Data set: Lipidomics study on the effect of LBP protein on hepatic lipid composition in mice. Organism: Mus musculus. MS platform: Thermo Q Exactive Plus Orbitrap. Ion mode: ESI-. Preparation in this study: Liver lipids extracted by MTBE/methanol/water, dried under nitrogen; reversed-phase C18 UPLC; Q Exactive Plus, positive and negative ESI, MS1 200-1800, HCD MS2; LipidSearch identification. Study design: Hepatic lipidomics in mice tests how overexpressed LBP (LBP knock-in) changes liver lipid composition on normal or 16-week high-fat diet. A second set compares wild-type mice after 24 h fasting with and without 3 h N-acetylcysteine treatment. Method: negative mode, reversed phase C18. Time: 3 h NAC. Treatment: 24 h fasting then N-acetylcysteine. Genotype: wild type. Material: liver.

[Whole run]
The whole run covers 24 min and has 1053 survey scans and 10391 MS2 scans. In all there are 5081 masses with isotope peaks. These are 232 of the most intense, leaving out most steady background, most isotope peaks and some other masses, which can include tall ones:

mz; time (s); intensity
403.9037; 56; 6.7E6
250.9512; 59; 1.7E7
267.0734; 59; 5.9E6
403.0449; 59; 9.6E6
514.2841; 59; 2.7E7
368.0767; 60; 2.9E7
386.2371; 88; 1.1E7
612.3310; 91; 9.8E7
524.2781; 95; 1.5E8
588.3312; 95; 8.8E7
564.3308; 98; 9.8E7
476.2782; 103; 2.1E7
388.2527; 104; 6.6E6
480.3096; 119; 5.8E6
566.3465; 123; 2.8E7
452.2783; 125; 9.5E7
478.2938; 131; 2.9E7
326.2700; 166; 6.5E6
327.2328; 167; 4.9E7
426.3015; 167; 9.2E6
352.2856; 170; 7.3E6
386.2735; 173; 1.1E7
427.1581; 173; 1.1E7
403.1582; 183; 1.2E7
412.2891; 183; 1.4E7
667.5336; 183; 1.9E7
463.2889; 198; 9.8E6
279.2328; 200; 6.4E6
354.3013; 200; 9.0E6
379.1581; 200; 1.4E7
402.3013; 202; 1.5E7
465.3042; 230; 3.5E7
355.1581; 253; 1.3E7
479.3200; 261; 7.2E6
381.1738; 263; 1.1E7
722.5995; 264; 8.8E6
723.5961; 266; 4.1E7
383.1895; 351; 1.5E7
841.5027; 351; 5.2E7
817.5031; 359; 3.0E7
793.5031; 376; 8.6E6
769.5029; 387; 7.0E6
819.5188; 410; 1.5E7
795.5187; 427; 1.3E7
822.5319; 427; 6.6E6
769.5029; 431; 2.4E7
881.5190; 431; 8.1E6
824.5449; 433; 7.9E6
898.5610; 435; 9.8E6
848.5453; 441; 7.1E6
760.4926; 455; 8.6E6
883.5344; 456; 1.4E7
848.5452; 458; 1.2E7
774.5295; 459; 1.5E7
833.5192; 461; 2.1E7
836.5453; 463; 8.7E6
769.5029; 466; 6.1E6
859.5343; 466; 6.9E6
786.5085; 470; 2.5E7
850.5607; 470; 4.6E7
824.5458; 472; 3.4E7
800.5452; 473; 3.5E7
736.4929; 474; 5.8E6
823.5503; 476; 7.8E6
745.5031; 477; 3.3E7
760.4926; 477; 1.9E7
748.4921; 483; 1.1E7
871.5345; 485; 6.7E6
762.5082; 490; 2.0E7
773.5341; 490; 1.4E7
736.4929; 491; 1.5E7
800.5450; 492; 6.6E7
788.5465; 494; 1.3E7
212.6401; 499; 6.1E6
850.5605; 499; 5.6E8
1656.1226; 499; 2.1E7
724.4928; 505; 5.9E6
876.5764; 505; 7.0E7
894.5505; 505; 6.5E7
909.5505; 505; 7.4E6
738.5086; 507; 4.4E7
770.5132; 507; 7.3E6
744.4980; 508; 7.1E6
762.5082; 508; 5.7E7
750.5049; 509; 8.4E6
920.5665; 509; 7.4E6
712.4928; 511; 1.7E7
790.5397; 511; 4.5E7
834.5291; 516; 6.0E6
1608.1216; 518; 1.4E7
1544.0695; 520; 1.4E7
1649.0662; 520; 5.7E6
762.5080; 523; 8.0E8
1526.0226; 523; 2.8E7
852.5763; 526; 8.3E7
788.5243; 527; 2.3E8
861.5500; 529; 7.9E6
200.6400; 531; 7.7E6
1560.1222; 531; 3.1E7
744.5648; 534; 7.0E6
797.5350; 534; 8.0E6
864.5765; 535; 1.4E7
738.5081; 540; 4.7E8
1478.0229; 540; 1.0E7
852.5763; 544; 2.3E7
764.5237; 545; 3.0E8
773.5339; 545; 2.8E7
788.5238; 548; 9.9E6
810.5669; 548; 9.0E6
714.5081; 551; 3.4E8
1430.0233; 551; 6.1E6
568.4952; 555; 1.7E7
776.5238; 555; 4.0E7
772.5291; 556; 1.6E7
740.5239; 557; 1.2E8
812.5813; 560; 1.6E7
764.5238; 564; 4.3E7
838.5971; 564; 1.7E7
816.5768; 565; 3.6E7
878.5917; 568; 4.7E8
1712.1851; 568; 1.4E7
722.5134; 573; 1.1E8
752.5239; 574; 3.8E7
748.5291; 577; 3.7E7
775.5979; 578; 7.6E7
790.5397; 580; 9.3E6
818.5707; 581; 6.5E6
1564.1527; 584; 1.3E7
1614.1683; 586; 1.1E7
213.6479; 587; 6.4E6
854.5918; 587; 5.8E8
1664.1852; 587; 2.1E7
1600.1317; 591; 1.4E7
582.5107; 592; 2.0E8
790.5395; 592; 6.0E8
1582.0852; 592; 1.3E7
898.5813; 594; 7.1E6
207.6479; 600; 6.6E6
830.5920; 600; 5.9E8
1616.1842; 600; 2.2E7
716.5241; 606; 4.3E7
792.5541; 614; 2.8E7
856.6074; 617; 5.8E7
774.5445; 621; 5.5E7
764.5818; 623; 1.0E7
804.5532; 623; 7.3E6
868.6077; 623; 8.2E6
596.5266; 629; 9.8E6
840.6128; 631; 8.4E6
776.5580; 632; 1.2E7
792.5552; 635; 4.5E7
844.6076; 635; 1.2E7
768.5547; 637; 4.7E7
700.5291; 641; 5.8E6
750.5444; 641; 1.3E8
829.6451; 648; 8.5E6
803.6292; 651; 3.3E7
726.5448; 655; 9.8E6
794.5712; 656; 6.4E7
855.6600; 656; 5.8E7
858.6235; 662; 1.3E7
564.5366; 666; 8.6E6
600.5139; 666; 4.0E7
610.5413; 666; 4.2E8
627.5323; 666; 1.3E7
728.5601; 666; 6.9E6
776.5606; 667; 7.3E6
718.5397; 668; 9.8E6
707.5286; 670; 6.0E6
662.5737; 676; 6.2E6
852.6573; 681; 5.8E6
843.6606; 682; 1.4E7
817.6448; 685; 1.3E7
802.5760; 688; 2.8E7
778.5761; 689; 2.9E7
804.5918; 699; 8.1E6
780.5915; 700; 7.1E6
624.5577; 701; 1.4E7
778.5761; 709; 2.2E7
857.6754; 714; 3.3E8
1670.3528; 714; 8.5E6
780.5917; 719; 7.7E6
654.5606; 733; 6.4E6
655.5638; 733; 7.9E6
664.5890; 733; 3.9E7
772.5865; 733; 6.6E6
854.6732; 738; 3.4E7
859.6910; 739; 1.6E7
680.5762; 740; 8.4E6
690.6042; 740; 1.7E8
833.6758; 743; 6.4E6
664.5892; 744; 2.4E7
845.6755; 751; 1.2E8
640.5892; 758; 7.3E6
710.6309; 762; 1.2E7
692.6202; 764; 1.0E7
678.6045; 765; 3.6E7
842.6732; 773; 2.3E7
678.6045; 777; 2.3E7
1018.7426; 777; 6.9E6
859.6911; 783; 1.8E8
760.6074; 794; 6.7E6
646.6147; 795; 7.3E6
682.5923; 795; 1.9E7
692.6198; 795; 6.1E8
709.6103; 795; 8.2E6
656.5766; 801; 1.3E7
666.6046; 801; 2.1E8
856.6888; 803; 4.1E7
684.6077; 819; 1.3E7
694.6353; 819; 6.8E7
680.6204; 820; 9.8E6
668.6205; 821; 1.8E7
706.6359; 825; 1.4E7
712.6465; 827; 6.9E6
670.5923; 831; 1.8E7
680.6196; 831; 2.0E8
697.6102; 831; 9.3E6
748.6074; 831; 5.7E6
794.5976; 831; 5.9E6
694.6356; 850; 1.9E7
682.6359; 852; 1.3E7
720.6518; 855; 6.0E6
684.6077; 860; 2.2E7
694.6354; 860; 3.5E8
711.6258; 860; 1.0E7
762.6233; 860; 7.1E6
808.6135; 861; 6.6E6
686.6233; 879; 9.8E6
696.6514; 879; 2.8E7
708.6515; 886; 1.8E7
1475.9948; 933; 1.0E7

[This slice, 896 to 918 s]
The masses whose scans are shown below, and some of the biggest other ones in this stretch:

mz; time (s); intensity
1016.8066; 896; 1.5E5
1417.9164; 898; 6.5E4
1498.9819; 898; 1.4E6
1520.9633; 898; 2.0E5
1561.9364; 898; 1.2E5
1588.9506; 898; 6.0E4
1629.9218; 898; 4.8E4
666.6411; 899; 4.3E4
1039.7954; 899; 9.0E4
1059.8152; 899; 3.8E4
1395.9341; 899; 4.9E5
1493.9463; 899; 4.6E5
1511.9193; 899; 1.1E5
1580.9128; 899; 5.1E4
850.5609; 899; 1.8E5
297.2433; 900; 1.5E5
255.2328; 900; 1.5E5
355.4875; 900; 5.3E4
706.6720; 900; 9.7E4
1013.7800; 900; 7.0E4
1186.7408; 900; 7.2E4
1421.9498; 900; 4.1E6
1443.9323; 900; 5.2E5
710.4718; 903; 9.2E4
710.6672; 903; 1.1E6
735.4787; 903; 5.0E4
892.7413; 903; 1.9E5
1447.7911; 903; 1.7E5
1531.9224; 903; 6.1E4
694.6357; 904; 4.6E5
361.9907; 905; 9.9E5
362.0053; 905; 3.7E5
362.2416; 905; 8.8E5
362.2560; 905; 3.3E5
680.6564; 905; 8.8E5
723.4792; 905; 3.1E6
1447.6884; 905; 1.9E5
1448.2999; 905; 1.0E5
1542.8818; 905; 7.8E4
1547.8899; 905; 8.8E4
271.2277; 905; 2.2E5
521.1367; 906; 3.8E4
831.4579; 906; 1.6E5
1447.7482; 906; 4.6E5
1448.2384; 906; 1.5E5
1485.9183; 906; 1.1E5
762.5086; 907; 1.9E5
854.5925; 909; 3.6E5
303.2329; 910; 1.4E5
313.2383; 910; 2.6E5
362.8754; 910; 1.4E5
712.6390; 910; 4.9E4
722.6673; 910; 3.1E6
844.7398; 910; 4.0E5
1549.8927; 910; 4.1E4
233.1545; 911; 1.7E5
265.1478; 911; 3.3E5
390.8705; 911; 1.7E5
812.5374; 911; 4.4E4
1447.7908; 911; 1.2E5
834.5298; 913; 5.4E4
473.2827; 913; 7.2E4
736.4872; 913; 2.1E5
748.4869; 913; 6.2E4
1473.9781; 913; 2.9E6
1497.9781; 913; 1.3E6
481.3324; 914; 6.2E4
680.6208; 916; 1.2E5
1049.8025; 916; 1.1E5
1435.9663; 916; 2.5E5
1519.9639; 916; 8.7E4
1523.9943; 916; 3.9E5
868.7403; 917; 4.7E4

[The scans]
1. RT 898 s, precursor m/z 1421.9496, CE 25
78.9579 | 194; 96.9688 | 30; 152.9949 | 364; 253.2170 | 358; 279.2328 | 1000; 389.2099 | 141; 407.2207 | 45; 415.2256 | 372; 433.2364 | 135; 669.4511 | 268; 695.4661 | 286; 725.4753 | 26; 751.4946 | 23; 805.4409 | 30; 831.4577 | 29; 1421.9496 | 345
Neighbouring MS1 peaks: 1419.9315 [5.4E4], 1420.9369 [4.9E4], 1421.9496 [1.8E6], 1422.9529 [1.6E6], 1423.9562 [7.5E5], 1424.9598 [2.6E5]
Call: Ion C79H139O17P2-, likely [M-H]- of C79H140O17P2; structure open.
Peaks:
  m/z 152.9949 C3H6O5P-
  m/z 253.2170 C16H29O2-
  m/z 279.2328 C18H31O2-
  m/z 389.2099 C19H34O6P-
  m/z 407.2207 C19H36O7P-
  m/z 415.2256 C21H36O6P-
  m/z 433.2364 C21H38O7P-
  m/z 1421.9496 precursor

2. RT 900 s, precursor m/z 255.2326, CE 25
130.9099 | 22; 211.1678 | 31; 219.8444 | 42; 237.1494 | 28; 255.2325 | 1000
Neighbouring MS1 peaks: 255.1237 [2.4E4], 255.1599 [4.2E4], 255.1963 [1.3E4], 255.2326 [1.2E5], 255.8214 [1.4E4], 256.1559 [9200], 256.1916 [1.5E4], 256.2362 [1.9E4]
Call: Composition C16H31O2-; not identified further. This scan alone may not settle the call.

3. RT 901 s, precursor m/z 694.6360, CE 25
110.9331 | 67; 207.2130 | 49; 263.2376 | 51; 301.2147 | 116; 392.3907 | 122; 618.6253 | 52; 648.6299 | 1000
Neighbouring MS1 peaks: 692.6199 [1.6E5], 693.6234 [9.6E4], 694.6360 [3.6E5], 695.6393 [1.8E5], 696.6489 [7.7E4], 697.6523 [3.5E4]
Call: Composition C43H84NO5-; not identified further.
Peaks:
  m/z 263.2376 C18H31O-
  m/z 648.6299 C42H82NO3- (loss of CH2O2)

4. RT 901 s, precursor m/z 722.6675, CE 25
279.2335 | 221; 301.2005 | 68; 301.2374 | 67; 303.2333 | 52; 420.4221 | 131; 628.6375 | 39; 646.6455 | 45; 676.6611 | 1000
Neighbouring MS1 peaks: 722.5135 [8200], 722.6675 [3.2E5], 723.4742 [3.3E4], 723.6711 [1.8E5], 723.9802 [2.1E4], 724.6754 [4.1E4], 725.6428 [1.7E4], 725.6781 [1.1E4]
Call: Composition C45H88NO5-; not identified further.
Peaks:
  m/z 279.2335 C18H31O2-
  m/z 301.2374 C17H33O4-
  m/z 303.2333 C20H31O2-
  m/z 676.6611 C44H86NO3- (loss of CH2O2)

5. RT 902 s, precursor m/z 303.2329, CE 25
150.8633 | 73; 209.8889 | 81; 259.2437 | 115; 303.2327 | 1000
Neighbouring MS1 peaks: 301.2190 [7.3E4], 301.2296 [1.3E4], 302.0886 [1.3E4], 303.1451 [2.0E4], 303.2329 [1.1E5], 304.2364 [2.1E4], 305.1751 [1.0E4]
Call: Composition C20H31O2-; not identified further. Possibly formed in the source.

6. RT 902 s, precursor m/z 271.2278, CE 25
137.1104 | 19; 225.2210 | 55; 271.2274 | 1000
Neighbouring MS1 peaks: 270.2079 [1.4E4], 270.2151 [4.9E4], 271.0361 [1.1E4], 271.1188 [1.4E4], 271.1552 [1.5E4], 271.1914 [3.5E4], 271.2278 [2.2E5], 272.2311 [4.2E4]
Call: Ion formula probably C16H31O3-. This scan alone may not settle the call.

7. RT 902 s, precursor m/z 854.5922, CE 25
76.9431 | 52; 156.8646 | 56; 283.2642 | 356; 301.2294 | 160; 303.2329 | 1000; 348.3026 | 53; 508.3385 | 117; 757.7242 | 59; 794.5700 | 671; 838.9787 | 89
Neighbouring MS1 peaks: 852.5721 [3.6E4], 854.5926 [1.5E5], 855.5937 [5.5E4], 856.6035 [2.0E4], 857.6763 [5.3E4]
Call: PC 18:0_20:4, C46H84NO8P, [M+HCOO]-; phosphatidylcholine by its class-specific fragments.
Peaks:
  m/z 283.2642 C18H35O2-
  m/z 303.2329 C20H31O2-
  m/z 794.5700 C45H81NO8P- (loss of C2H4O2)

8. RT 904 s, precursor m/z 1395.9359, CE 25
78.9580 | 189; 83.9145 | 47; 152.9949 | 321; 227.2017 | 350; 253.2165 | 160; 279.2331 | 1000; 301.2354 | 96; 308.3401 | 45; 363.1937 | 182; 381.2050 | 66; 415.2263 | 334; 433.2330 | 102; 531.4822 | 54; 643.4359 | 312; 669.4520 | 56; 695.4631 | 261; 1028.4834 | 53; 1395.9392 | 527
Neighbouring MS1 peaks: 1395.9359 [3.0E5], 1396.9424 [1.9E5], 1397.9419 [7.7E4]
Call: Ion formula probably C77H137O17P2-.
Peaks:
  m/z 78.9580 O3P-
  m/z 152.9949 C3H6O5P-
  m/z 227.2017 C14H27O2-
  m/z 253.2165 C16H29O2-
  m/z 279.2331 C18H31O2-
  m/z 363.1937 C17H32O6P-
  m/z 381.2050 C17H34O7P-
  m/z 1395.9392 precursor

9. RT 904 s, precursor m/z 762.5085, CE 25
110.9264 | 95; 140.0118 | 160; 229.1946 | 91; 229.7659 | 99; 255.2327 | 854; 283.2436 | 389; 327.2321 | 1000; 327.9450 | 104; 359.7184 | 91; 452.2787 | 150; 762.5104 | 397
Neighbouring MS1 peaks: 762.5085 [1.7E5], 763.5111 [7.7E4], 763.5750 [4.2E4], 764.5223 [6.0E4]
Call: Fragments are those of a phosphatidylethanolamine. Mass fits PE 16:0_22:6, C43H74NO8P, as [M-H]-.
Peaks:
  m/z 140.0118 C2H7NO4P-
  m/z 255.2327 C16H31O2-
  m/z 283.2436 C21H31-
  m/z 327.2321 C22H31O2-
  m/z 452.2787 C21H43NO7P-
  m/z 762.5104 precursor

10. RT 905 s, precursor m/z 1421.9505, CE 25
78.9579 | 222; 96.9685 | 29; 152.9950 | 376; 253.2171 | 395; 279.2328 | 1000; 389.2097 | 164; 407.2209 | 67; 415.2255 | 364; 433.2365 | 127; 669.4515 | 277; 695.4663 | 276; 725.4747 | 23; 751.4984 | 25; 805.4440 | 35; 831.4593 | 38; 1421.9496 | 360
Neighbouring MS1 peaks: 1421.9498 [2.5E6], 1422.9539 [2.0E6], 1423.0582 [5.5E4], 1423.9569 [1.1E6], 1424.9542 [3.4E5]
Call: Ion C79H139O17P2-, likely [M-H]- of C79H140O17P2; structure open.
Peaks:
  m/z 152.9950 C3H6O5P-
  m/z 253.2171 C16H29O2-
  m/z 279.2328 C18H31O2-
  m/z 389.2097 C19H34O6P-
  m/z 407.2209 C19H36O7P-
  m/z 415.2255 C21H36O6P-
  m/z 433.2365 C21H38O7P-
  m/z 1421.9496 precursor

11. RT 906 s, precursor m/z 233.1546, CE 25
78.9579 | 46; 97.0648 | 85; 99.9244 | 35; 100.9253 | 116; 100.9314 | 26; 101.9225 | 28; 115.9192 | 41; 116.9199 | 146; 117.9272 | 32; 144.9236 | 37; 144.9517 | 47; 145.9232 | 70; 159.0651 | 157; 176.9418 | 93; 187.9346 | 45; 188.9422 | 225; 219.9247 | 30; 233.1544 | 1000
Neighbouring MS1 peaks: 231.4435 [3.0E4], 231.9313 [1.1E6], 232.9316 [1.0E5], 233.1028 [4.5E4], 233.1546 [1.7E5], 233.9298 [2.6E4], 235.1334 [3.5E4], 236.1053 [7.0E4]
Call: Likely inorganic or metal-containing ion. This scan alone may not settle the call.

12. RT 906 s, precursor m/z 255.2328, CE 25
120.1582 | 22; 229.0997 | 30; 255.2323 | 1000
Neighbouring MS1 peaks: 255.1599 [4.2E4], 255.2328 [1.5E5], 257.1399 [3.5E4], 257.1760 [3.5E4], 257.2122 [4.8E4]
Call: Ion formula probably C16H31O2-. This scan alone may not settle the call.

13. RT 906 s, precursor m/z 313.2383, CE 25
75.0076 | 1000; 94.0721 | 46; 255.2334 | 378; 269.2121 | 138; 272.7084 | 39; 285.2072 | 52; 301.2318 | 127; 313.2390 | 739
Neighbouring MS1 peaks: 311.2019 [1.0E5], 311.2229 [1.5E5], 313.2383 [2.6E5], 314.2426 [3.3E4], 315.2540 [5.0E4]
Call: Ion C18H33O4-, likely [M-H]- of C18H34O4; structure open.

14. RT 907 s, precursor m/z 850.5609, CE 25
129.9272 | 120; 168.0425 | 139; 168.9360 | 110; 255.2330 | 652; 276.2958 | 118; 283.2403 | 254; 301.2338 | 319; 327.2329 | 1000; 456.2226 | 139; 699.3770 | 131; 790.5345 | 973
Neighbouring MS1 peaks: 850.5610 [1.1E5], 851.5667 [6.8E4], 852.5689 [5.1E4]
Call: [M+HCOO]- of PC 16:0_22:6, C46H80NO8P (rule-based lipid annotation).
Peaks:
  m/z 168.0425 C4H11NO4P-
  m/z 255.2330 C16H31O2-
  m/z 327.2329 C22H31O2-

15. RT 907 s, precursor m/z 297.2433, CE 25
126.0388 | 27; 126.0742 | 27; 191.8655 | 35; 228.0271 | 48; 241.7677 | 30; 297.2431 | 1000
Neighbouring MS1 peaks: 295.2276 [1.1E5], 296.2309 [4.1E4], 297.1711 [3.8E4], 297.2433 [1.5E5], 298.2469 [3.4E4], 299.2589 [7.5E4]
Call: Ion formula probably C18H33O3-. This scan alone may not settle the call.

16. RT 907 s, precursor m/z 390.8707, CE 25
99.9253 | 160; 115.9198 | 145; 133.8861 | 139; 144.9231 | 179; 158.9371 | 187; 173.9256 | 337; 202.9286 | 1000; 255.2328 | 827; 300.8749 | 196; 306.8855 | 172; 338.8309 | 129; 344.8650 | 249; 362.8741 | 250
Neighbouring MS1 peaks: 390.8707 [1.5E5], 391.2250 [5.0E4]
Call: Likely inorganic or metal-containing ion.

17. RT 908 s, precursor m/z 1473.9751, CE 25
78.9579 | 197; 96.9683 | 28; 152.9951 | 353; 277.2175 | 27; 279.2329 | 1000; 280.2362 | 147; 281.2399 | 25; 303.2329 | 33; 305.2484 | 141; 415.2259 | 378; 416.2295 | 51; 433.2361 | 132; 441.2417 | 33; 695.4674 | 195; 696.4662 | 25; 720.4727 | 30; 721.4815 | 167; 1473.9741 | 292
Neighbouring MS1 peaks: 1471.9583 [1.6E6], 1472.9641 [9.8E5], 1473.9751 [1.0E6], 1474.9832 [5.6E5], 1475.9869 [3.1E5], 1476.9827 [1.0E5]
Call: Ion formula probably C83H141O17P2-. What was isolated is the M+2 isotope of that ion.

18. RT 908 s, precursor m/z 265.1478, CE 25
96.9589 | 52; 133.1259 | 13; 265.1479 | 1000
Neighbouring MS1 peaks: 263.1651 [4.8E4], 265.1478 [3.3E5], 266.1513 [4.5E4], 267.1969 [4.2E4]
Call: Ion formula probably C12H25O4S-. This scan alone may not settle the call.

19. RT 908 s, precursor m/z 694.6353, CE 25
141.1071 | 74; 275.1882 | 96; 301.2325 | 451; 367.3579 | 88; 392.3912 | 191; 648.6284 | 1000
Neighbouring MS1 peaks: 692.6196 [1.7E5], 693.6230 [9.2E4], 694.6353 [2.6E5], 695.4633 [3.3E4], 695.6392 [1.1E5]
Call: Composition C43H84NO5-; not identified further.
Peaks:
  m/z 367.3579 C24H47O2-
  m/z 648.6284 C42H82NO3- (loss of CH2O2)

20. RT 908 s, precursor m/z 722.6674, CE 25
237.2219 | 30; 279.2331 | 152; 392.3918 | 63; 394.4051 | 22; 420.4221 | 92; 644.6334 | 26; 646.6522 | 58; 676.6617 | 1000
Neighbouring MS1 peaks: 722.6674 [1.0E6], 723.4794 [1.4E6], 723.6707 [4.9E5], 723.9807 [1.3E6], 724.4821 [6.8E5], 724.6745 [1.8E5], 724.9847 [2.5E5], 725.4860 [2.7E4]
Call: Composition C45H88NO5-; not identified further.
Peaks:
  m/z 279.2331 C18H31O2-
  m/z 676.6617 C44H86NO3- (loss of CH2O2)

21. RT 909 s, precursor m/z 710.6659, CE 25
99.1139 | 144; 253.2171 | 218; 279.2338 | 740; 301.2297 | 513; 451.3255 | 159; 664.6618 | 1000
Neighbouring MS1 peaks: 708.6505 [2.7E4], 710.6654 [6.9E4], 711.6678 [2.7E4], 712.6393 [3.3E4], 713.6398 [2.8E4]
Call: Composition C44H88NO5-; not identified further.

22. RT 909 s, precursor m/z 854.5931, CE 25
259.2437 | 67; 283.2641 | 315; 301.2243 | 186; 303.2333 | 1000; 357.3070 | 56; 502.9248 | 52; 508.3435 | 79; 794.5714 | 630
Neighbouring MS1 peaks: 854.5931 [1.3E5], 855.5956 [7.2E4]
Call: [M+HCOO]- of PC 18:0_20:4, C46H84NO8P (rule-based lipid annotation).
Peaks:
  m/z 259.2437 C19H31-
  m/z 283.2641 C18H35O2-
  m/z 303.2333 C20H31O2-
  m/z 794.5714 C45H81NO8P- (loss of C2H4O2)

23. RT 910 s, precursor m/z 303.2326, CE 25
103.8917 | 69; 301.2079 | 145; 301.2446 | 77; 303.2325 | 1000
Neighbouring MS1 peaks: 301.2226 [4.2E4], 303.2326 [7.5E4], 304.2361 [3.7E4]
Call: Composition C20H31O2-; not identified further. Possibly formed in the source.

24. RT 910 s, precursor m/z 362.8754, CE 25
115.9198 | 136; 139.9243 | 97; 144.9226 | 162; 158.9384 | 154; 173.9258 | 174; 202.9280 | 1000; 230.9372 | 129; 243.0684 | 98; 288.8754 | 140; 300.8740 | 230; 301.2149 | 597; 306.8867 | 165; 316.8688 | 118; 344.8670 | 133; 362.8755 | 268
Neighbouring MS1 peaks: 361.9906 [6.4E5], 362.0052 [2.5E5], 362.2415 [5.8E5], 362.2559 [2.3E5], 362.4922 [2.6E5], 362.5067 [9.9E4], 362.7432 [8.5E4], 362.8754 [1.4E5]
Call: Likely inorganic or metal-containing ion. The spectrum may be mixed.

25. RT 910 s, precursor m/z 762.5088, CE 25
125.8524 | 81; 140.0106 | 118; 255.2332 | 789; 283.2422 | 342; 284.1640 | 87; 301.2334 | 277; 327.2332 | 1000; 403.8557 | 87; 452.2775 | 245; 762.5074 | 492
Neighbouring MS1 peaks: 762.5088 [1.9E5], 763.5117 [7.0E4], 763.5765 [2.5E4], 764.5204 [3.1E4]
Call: [M-H]- of PE 16:0_22:6, C43H74NO8P (rule-based lipid annotation).
Peaks:
  m/z 140.0106 C6H4O4-•
  m/z 255.2332 C16H31O2-
  m/z 283.2422 C21H31-
  m/z 327.2332 C22H31O2-
  m/z 452.2775 C21H43NO7P-
  m/z 762.5074 precursor

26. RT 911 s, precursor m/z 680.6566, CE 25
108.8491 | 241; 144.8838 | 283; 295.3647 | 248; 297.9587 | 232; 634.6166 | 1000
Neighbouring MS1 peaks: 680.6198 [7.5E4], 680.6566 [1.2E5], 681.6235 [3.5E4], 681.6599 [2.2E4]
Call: Composition C43H86NO4-; not identified further. Much of the strong signal is not assigned to this ion.

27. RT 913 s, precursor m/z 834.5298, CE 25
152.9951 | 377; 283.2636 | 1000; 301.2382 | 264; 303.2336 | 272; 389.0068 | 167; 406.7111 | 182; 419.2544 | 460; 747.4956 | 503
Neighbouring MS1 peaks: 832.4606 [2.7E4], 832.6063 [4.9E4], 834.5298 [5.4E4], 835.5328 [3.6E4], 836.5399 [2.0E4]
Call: Ion C46H77NO10P-, likely [M-H]- of C46H78NO10P; structure open.
Peaks:
  m/z 152.9951 C3H6O5P-
  m/z 283.2636 C18H35O2-
  m/z 301.2382 C17H33O4-
  m/z 303.2336 C20H31O2-
  m/z 747.4956 C43H72O8P- (loss of C3H5NO2)

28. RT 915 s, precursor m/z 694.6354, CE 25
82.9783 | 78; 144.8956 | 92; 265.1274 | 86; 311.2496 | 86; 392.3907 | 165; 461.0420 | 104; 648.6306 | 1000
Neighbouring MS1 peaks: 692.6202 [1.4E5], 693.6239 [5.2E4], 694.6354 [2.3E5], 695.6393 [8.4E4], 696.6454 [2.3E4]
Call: Composition C43H84NO5-; not identified further.
Peaks:
  m/z 648.6306 C42H82NO3- (loss of CH2O2)

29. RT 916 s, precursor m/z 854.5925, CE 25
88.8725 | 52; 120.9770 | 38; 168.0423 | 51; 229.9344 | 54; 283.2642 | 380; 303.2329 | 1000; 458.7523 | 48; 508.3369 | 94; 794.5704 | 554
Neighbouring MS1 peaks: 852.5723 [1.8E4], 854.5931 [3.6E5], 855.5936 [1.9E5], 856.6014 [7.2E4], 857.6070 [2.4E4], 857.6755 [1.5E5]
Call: Level 3: PC 18:0_20:4 | C46H84NO8P | [M+HCOO]-.
Peaks:
  m/z 168.0423 C4H11NO4P-
  m/z 229.9344 C2HNO10P-
  m/z 283.2642 C18H35O2-
  m/z 303.2329 C20H31O2-
  m/z 794.5704 C45H81NO8P- (loss of C2H4O2)

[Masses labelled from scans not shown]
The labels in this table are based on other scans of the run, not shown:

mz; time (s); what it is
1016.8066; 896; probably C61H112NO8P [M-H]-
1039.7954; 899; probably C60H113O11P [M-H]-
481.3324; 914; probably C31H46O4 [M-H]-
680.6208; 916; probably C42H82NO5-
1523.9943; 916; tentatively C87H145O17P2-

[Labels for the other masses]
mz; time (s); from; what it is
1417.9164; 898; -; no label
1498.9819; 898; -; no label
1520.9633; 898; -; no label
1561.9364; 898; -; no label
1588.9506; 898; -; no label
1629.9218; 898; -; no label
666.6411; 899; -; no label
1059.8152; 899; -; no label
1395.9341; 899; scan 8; tentatively C77H137O17P2-
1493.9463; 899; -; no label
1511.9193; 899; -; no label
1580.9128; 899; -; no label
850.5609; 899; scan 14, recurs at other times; PC 16:0_22:6, C46H80NO8P [M+HCOO]- (perhaps background, or a peak's tail)
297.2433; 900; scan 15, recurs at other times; tentatively C18H33O3- (perhaps background, or a peak's tail)
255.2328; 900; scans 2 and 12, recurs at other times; probably C16H31O2- (perhaps background, or a peak's tail)
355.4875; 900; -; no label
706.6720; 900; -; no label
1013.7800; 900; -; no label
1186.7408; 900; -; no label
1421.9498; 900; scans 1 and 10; probably C79H140O17P2 [M-H]-
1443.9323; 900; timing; probably [M+Na-2H]- of the molecule that gives 1421.9498 (C79H140O17P2)
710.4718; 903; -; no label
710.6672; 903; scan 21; probably C44H88NO5-
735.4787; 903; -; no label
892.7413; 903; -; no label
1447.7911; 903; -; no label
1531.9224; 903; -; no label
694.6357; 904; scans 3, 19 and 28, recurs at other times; C43H84NO5- (perhaps background, or a peak's tail)
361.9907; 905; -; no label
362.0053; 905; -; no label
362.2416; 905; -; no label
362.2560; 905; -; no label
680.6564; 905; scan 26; probably C43H86NO4- (the spectrum may be mixed)
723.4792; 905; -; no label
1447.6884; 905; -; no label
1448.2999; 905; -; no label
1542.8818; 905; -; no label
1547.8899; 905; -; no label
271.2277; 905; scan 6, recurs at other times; tentatively C16H31O3- (perhaps background, or a peak's tail)
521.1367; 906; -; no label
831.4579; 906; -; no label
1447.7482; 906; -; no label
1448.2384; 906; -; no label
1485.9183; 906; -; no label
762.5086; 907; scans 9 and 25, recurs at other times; PE 16:0_22:6, C43H74NO8P [M-H]- (perhaps background, or a peak's tail)
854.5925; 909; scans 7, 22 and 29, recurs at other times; PC 18:0_20:4, C46H84NO8P [M+HCOO]- (perhaps background, or a peak's tail)
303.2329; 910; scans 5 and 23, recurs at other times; probably C20H31O2- (perhaps background, or a peak's tail)
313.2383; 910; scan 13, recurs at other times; probably C18H34O4 [M-H]- (perhaps background, or a peak's tail)
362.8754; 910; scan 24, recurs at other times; probably an inorganic or metal-containing ion (perhaps background, or a peak's tail)
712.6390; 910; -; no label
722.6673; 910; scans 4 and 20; C45H88NO5-
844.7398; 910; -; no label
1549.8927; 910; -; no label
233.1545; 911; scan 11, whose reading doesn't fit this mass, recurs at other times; no label (perhaps background, or a peak's tail)
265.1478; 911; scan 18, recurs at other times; tentatively C12H25O4S- (perhaps background, or a peak's tail)
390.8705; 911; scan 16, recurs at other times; probably an inorganic or metal-containing ion (perhaps background, or a peak's tail)
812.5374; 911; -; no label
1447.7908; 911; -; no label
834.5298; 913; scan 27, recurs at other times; probably C46H78NO10P [M-H]- (perhaps background, or a peak's tail)
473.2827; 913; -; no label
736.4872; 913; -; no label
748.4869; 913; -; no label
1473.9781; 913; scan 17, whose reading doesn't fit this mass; no label
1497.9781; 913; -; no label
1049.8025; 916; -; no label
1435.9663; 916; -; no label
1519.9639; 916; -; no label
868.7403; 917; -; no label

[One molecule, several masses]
- At 900 s, 2 masses probably come from one molecule, C79H140O17P2: 1421.9498 [M-H]- and 1443.9323 [M+Na-2H]-.